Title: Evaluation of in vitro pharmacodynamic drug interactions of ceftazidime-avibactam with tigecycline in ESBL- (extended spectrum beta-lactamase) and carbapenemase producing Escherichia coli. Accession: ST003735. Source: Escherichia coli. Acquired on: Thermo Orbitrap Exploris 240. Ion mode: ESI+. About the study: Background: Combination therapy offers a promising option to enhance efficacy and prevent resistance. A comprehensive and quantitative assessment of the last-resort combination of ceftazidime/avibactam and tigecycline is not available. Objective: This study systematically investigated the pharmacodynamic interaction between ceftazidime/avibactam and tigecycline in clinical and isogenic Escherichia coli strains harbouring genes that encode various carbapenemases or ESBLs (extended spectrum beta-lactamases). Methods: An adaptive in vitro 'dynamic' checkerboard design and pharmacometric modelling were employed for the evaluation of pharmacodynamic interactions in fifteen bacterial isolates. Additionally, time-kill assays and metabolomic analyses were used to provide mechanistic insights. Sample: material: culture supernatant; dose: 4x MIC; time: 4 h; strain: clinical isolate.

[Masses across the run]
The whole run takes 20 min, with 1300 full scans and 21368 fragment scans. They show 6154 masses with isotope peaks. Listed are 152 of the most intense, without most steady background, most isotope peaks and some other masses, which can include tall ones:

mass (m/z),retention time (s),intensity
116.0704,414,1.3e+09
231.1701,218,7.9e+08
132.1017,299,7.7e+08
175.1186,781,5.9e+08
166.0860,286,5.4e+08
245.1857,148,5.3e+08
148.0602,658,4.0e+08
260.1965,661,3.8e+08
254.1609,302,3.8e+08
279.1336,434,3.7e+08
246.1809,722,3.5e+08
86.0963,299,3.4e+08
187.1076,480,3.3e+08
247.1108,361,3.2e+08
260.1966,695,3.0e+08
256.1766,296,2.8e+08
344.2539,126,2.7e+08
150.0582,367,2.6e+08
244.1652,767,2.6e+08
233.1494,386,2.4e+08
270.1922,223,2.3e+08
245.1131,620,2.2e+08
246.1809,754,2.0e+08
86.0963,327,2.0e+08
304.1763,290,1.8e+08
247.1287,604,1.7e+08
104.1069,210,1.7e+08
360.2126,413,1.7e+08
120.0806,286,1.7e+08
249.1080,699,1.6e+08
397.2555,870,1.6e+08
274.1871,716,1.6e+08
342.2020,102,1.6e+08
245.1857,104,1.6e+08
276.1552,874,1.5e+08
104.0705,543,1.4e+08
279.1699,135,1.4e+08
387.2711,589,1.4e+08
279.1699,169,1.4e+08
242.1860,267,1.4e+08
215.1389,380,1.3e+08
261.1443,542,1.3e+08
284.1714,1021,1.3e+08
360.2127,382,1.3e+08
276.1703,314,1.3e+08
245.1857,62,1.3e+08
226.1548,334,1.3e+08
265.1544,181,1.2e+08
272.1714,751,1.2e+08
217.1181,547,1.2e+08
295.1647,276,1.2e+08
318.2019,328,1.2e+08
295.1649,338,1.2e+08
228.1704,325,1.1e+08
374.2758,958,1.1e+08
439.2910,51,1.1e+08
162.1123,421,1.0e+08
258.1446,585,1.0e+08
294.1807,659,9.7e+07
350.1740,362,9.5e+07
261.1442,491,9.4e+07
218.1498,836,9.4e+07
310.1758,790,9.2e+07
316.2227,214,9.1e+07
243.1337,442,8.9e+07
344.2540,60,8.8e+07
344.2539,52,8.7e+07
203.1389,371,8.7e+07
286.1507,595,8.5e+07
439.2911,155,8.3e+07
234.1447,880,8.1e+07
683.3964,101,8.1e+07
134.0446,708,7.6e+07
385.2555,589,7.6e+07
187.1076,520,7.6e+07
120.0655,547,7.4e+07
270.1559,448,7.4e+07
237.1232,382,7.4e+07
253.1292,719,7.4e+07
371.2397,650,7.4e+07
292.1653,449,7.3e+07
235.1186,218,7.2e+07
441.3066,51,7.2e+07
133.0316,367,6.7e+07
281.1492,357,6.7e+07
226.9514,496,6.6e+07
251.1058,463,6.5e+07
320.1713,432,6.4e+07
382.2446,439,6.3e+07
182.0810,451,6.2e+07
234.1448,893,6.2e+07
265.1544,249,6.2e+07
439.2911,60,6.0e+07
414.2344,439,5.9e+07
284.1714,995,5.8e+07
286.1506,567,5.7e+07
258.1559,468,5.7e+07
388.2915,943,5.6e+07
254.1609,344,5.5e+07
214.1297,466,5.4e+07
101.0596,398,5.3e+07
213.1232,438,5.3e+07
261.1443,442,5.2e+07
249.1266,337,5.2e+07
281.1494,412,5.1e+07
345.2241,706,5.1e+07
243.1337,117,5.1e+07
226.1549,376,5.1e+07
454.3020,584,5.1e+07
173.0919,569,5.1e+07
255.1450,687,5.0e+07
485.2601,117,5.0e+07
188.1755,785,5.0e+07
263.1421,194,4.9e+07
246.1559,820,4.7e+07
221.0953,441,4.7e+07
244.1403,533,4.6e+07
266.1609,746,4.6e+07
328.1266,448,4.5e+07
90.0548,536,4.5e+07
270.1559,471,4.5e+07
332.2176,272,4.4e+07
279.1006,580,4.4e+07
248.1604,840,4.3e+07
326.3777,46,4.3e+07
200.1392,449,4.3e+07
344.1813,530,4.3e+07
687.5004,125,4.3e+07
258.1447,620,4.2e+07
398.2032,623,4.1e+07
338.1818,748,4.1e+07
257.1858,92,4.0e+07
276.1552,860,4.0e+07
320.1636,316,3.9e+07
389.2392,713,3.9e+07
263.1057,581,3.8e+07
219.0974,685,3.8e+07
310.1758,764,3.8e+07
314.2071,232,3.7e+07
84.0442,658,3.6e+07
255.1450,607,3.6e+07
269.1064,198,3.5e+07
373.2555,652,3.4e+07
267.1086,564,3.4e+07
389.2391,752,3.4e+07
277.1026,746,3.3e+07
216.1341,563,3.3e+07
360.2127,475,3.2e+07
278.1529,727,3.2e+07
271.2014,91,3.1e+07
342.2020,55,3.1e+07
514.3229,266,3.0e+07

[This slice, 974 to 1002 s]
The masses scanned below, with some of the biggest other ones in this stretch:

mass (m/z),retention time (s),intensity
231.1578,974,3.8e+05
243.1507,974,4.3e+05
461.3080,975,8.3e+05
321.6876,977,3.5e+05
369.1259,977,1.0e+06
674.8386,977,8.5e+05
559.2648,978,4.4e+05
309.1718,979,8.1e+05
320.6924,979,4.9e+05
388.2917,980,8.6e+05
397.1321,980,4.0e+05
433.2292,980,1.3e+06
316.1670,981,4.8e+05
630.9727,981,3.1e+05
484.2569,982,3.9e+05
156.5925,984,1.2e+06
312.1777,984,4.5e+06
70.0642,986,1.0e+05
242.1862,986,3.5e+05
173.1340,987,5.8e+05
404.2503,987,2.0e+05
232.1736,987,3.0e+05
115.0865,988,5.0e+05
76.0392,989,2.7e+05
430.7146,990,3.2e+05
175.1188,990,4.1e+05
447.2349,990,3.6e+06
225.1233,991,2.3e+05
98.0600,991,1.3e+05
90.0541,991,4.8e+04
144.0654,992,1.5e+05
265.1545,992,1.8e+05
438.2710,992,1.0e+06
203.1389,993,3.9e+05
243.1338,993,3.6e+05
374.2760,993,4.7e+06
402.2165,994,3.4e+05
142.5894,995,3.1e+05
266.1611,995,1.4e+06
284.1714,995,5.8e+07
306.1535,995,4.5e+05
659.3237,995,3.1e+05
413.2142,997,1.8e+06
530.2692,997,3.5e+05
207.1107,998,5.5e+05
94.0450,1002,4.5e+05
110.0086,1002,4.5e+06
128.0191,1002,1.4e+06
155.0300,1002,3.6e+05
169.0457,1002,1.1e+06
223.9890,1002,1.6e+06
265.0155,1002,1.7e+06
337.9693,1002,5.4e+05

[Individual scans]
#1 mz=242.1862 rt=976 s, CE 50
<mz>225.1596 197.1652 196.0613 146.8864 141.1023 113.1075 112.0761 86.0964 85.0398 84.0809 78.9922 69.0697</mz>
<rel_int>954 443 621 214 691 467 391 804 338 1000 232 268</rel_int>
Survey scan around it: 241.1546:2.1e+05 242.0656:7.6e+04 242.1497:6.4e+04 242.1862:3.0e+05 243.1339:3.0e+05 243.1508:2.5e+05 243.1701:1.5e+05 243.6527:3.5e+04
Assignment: Ion C12H24N3O2+, likely [M+H]+ of C12H23N3O2; structure open. Confidence 0.73.
Annotated peaks: 69.0697 C5H9+ | 84.0809 C5H10N+ | 85.0398 C3H5N2O+ | 86.0964 C5H12N+ | 112.0761 C6H10NO+ | 113.1075 C6H13N2+ | 141.1023 C7H13N2O+ | 197.1652 C11H21N2O+ | 225.1596 C12H21N2O2+
Chance of each structure for C12H23N3O2 [M+H]+: 34% 3-(4-aminobutyl)-6-(2-methylpropyl)piperazine-2,5-dione, CC(C)CC1NC(=O)C(CCCCN)NC1=O | 12% 3-(4-aminobutyl)-6-[(2S)-butan-2-yl]piperazine-2,5-dione, CCC(C)C1NC(=O)C(CCCCN)NC1=O (in silico) | 54% something else

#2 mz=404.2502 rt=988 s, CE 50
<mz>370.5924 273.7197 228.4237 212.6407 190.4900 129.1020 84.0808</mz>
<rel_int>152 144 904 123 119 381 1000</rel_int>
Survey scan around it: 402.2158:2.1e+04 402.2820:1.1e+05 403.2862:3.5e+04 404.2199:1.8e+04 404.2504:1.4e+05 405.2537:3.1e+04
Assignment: Ion formula C17H34N5O6+; adduct and structure open. This scan alone may not settle the call. Some main peaks are unassigned, so the spectrum may be mixed.

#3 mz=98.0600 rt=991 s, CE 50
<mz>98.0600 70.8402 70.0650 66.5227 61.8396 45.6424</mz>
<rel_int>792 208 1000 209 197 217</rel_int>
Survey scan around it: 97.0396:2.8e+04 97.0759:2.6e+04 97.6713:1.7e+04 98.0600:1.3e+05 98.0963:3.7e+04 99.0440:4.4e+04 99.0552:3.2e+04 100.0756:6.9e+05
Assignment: Ion formula C5H8NO+; adduct and structure open. This scan alone may not settle the call. Confidence 0.97.
Annotated peaks: 70.0650 C4H8N+ | 98.0600 precursor
Chance of each structure for C5H9NO2 [M+H-H2O]+: 14% Proline, O=C(O)C1CCCN1 | 3% 4-iminopentanoic acid, CC(=N)CCC(=O)O | 83% something else

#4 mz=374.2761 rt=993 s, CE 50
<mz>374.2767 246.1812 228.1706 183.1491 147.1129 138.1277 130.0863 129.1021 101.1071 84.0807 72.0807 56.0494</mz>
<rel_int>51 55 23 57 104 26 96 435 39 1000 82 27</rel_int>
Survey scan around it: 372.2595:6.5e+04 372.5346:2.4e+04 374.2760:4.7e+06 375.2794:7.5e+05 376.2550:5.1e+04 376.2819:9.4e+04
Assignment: Tentatively lysylvalyllysine, CC(C)C(NC(=O)C(N)CCCCN)C(=O)NC(CCCCN)C(=O)O or a related isomer (C17H35N5O4, [M+H]+). Confidence 0.52. Class: Polypeptides.
Annotated peaks: 72.0807 C4H10N+ | 84.0807 C5H10N+ | 129.1021 C6H13N2O+ | 130.0863 C6H12NO2+ | 147.1129 C6H15N2O2+ | 183.1491 C10H19N2O+ | 246.1812 C11H24N3O3+ | 374.2767 precursor

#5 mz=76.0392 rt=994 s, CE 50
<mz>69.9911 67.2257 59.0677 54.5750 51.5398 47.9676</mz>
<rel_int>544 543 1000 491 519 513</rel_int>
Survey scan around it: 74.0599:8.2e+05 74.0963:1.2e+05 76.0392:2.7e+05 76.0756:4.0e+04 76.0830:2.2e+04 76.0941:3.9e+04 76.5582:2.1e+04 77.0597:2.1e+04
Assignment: Tentative composition C2H6NO2+. Some main peaks are unassigned, so the spectrum may be mixed.

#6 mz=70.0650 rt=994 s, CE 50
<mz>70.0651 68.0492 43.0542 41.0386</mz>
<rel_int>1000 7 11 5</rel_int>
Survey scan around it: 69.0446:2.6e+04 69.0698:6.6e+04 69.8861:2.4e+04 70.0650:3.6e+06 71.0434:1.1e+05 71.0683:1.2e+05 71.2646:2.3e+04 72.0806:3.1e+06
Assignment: Ion formula C4H8N+; adduct and structure open. Confidence 0.99.
Annotated peaks: 41.0386 C3H5+ | 43.0542 C3H7+ | 70.0651 precursor

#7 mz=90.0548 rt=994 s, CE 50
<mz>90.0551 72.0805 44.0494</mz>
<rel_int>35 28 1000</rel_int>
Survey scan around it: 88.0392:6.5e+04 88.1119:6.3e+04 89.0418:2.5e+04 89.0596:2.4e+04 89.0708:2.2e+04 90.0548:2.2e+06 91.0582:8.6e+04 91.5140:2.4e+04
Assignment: Ion C3H8NO2+, likely [M+H]+ of C3H7NO2; structure open. Confidence 0.76.
Annotated peaks: 44.0494 C2H6N+ | 90.0551 precursor
Chance of each structure for C3H7NO2 [M+H]+: 34% Alanine, CC(N)C(=O)O | 4% beta-Alanine, NCCC(=O)O | 4% Sarcosine, CNCC(=O)O | 58% something else

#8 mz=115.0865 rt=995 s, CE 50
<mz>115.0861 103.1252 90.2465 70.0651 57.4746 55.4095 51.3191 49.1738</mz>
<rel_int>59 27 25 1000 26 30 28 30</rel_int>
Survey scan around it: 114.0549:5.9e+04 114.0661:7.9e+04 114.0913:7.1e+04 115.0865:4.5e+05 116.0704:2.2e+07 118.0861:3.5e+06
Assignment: Ion C5H11N2O+, likely [M+H]+ of C5H10N2O; structure open. Confidence 0.78. Class: Carboxylic acids and derivatives. This scan alone may not settle the call.
Annotated peaks: 70.0651 C4H8N+ | 115.0861 precursor
Chance of each structure for C5H10N2O [M+H]+: 29% prolinamide, NC(=O)C1CCCN1 | 71% something else

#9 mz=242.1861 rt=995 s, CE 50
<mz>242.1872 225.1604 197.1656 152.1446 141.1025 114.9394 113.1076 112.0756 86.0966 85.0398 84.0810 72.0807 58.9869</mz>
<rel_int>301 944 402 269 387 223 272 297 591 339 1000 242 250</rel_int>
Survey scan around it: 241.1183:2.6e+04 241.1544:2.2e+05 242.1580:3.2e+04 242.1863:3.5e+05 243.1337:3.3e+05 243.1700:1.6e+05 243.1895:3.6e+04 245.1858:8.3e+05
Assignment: Ion C12H24N3O2+, likely [M+H]+ of C12H23N3O2; structure open. Confidence 0.73.
Annotated peaks: 72.0807 C4H10N+ | 84.0810 C5H10N+ | 85.0398 C3H5N2O+ | 86.0966 C5H12N+ | 112.0756 C6H10NO+ | 113.1076 C6H13N2+ | 141.1025 C7H13N2O+ | 197.1656 C11H21N2O+ | 225.1604 C12H21N2O2+ | 242.1872 precursor
Chance of each structure for C12H23N3O2 [M+H]+: 34% 3-(4-aminobutyl)-6-(2-methylpropyl)piperazine-2,5-dione, CC(C)CC1NC(=O)C(CCCCN)NC1=O | 12% 3-(4-aminobutyl)-6-[(2S)-butan-2-yl]piperazine-2,5-dione, CCC(C)C1NC(=O)C(CCCCN)NC1=O (in silico) | 54% something else

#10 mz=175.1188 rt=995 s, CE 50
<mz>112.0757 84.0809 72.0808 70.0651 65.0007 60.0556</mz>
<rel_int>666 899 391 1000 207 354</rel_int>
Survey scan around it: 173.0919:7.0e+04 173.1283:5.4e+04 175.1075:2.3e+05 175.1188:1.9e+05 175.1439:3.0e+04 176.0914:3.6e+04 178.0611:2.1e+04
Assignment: Likely Arginine, NC(N)=NCCCC(N)C(=O)O (C6H14N4O2, [M+H]+). Confidence 0.75. Class: Carboxylic acids and derivatives. The spectrum may be mixed.
Annotated peaks: 70.0651 C4H8N+ | 72.0808 C4H10N+ | 84.0809 C5H10N+
Chance of each structure for C6H14N4O2 [M+H]+: 75% Arginine, NC(N)=NCCCC(N)C(=O)O | 25% something else

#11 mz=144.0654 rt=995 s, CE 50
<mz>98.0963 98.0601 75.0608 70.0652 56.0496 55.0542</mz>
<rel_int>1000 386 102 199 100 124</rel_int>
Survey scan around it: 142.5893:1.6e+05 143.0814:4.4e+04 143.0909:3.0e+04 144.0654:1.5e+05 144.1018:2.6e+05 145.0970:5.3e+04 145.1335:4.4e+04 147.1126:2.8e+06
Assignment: Ion C6H10NO3+, likely [M+H]+ of C6H9NO3; structure open. Some main peaks are unassigned, so the spectrum may be mixed. The spectrum may be mixed.

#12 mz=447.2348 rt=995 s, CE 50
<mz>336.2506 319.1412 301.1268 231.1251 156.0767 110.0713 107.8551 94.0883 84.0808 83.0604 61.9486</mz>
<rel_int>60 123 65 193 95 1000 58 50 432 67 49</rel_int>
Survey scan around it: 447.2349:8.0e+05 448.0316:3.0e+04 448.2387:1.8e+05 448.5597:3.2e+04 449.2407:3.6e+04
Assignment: Likely NCCCCC(N)C(=O)NC(Cc1cnc[nH]1)C(=O)NC(Cc1ccc(O)cc1)C(=O)O or a close isomer (C21H30N6O5, [M+H]+). Confidence 0.73. Class: Polypeptides.
Annotated peaks: 83.0604 C4H7N2+ | 84.0808 C5H10N+ | 110.0713 C5H8N3+ | 156.0767 C6H10N3O2+ | 231.1251 C14H17NO2+• | 319.1412 C17H21NO5+•

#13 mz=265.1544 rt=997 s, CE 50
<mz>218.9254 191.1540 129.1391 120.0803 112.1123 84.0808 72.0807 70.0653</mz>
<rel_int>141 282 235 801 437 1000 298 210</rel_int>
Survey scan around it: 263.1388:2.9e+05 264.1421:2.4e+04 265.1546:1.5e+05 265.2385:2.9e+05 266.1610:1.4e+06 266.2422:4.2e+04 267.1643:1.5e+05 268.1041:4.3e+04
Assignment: Ion C14H21N2O3+, likely [M+H]+ of C14H20N2O3; structure open. Confidence 0.73. The spectrum may be mixed.
Annotated peaks: 70.0653 C4H8N+ | 72.0807 C4H10N+ | 84.0808 C5H10N+ | 112.1123 C7H14N+ | 120.0803 C8H10N+ | 129.1391 C7H17N2+ | 191.1540 C12H19N2+

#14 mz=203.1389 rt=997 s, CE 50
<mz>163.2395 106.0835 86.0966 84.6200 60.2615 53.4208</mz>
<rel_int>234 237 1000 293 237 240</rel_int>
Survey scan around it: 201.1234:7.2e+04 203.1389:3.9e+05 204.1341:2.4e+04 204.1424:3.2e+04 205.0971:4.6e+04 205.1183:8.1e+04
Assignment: Ion formula C9H19N2O3+; adduct and structure open. This scan alone may not settle the call. Some main peaks are unassigned, so the spectrum may be mixed.

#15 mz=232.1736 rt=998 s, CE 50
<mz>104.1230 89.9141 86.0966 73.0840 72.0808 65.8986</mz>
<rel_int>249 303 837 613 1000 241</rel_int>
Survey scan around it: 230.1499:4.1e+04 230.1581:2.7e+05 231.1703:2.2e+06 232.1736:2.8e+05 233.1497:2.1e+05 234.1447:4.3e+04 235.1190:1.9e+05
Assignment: Tentatively ValylIsoleucine, CCC(C)C(NC(=O)C(N)C(C)C)C(=O)O or a related isomer (C11H22N2O3, [M+H]+). Confidence 0.51. Class: Carboxylic acids and derivatives. What was isolated is the M+1 isotope of that ion.

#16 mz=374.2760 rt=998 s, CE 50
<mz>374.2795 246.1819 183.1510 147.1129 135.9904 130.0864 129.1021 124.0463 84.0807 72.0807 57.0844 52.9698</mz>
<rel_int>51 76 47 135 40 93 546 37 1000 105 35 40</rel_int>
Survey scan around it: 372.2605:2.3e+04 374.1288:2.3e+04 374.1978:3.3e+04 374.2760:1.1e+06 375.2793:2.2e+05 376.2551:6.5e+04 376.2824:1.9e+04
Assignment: Tentatively lysylvalyllysine, CC(C)C(NC(=O)C(N)CCCCN)C(=O)NC(CCCCN)C(=O)O or a related isomer (C17H35N5O4, [M+H]+). Confidence 0.52. Class: Polypeptides.
Annotated peaks: 72.0807 C4H10N+ | 84.0807 C5H10N+ | 129.1021 C6H13N2O+ | 130.0864 C6H12NO2+ | 147.1129 C6H15N2O2+ | 246.1819 C11H24N3O3+ | 374.2795 precursor

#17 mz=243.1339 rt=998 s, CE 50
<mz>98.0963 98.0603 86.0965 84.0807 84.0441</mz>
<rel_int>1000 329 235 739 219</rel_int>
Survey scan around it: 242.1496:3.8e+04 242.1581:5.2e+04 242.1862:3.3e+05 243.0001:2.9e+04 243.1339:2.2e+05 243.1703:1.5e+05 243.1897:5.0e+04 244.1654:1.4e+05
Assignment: Tentative composition C11H19N2O4+. Confidence 0.88. The spectrum may be mixed.
Annotated peaks: 84.0441 C4H6NO+ | 84.0807 C5H10N+ | 86.0965 C5H12N+ | 98.0603 C5H8NO+ | 98.0963 C6H12N+

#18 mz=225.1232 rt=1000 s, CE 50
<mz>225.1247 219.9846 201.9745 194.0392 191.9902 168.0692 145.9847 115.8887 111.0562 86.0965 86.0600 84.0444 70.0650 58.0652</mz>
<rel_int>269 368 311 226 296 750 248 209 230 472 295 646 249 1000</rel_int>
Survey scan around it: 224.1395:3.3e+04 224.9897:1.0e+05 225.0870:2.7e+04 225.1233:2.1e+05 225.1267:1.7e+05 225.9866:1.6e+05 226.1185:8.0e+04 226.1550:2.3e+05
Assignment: Tentative composition C11H17N2O3+. Confidence 0.65. The spectrum may be mixed.
Annotated peaks: 58.0652 C3H8N+ | 70.0650 C4H8N+ | 84.0444 C4H6NO+ | 86.0600 C4H8NO+ | 86.0965 C5H12N+ | 111.0562 C5H7N2O+ | 225.1247 precursor

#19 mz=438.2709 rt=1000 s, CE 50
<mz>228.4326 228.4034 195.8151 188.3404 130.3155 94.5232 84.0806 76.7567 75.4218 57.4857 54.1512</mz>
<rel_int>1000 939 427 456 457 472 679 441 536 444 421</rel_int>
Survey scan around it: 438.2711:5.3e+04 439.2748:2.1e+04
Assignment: Ion formula C21H36N5O5+; adduct and structure open. This scan alone may not settle the call. Some main peaks are unassigned, so the spectrum may be mixed.

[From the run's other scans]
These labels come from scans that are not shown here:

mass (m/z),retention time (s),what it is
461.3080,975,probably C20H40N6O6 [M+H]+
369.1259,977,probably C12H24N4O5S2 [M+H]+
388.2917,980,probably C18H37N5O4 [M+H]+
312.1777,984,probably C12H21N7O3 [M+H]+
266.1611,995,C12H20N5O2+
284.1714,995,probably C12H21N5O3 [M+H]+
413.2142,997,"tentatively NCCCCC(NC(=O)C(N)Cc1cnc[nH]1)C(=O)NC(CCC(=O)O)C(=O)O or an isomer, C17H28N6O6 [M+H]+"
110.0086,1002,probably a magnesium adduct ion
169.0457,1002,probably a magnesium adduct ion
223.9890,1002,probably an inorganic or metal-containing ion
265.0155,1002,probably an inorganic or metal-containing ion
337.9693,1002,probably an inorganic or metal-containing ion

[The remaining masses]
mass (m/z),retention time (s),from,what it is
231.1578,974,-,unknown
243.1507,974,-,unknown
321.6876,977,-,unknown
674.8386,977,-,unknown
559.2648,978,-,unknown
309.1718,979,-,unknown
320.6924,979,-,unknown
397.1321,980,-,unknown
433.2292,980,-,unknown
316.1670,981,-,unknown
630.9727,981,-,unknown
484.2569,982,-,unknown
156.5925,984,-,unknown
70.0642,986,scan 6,C4H8N+
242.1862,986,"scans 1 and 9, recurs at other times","probably C12H23N3O2 [M+H]+ (perhaps background, or a peak's tail)"
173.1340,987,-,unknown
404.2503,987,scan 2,probably C17H34N5O6+ (the spectrum may be mixed)
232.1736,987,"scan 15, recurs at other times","perhaps an isotope peak of C11H23N2O3+ (perhaps background, or a peak's tail)"
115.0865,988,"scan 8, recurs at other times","probably C5H10N2O [M+H]+ (perhaps background, or a peak's tail)"
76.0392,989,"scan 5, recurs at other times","tentatively C2H6NO2+ (the spectrum may be mixed) (perhaps background, or a peak's tail)"
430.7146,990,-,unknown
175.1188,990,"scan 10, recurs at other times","likely Arginine, C6H14N4O2 [M+H]+ (the spectrum may be mixed) (perhaps background, or a peak's tail)"
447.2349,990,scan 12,"likely NCCCCC(N)C(=O)NC(Cc1cnc[nH]1)C(=O)NC(Cc1ccc(O)cc1)C(=O)O or an isomer, C21H30N6O5 [M+H]+"
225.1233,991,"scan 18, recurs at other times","tentatively C11H17N2O3+ (the spectrum may be mixed) (perhaps background, or a peak's tail)"
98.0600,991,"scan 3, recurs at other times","probably C5H8NO+ (perhaps background, or a peak's tail)"
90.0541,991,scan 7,probably C3H7NO2 [M+H]+
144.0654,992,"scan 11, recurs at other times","probably C6H9NO3 [M+H]+ (the spectrum may be mixed) (perhaps background, or a peak's tail)"
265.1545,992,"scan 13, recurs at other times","probably C14H20N2O3 [M+H]+ (the spectrum may be mixed) (perhaps background, or a peak's tail)"
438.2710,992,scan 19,probably C21H36N5O5+ (the spectrum may be mixed)
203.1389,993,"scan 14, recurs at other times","probably C9H19N2O3+ (the spectrum may be mixed) (perhaps background, or a peak's tail)"
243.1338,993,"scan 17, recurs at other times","tentatively C11H19N2O4+ (the spectrum may be mixed) (perhaps background, or a peak's tail)"
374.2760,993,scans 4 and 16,"tentatively lysylvalyllysine or an isomer, C17H35N5O4 [M+H]+"
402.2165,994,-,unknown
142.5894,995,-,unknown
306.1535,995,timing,probably [M+Na]+ of the molecule that gives 284.1714 (C12H21N5O3)
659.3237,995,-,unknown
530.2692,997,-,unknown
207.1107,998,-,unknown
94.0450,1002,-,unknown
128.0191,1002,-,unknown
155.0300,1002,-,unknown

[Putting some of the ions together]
- At 995 s, 2 masses probably come from one molecule, C12H21N5O3: 284.1714 [M+H]+ and 306.1535 [M+Na]+.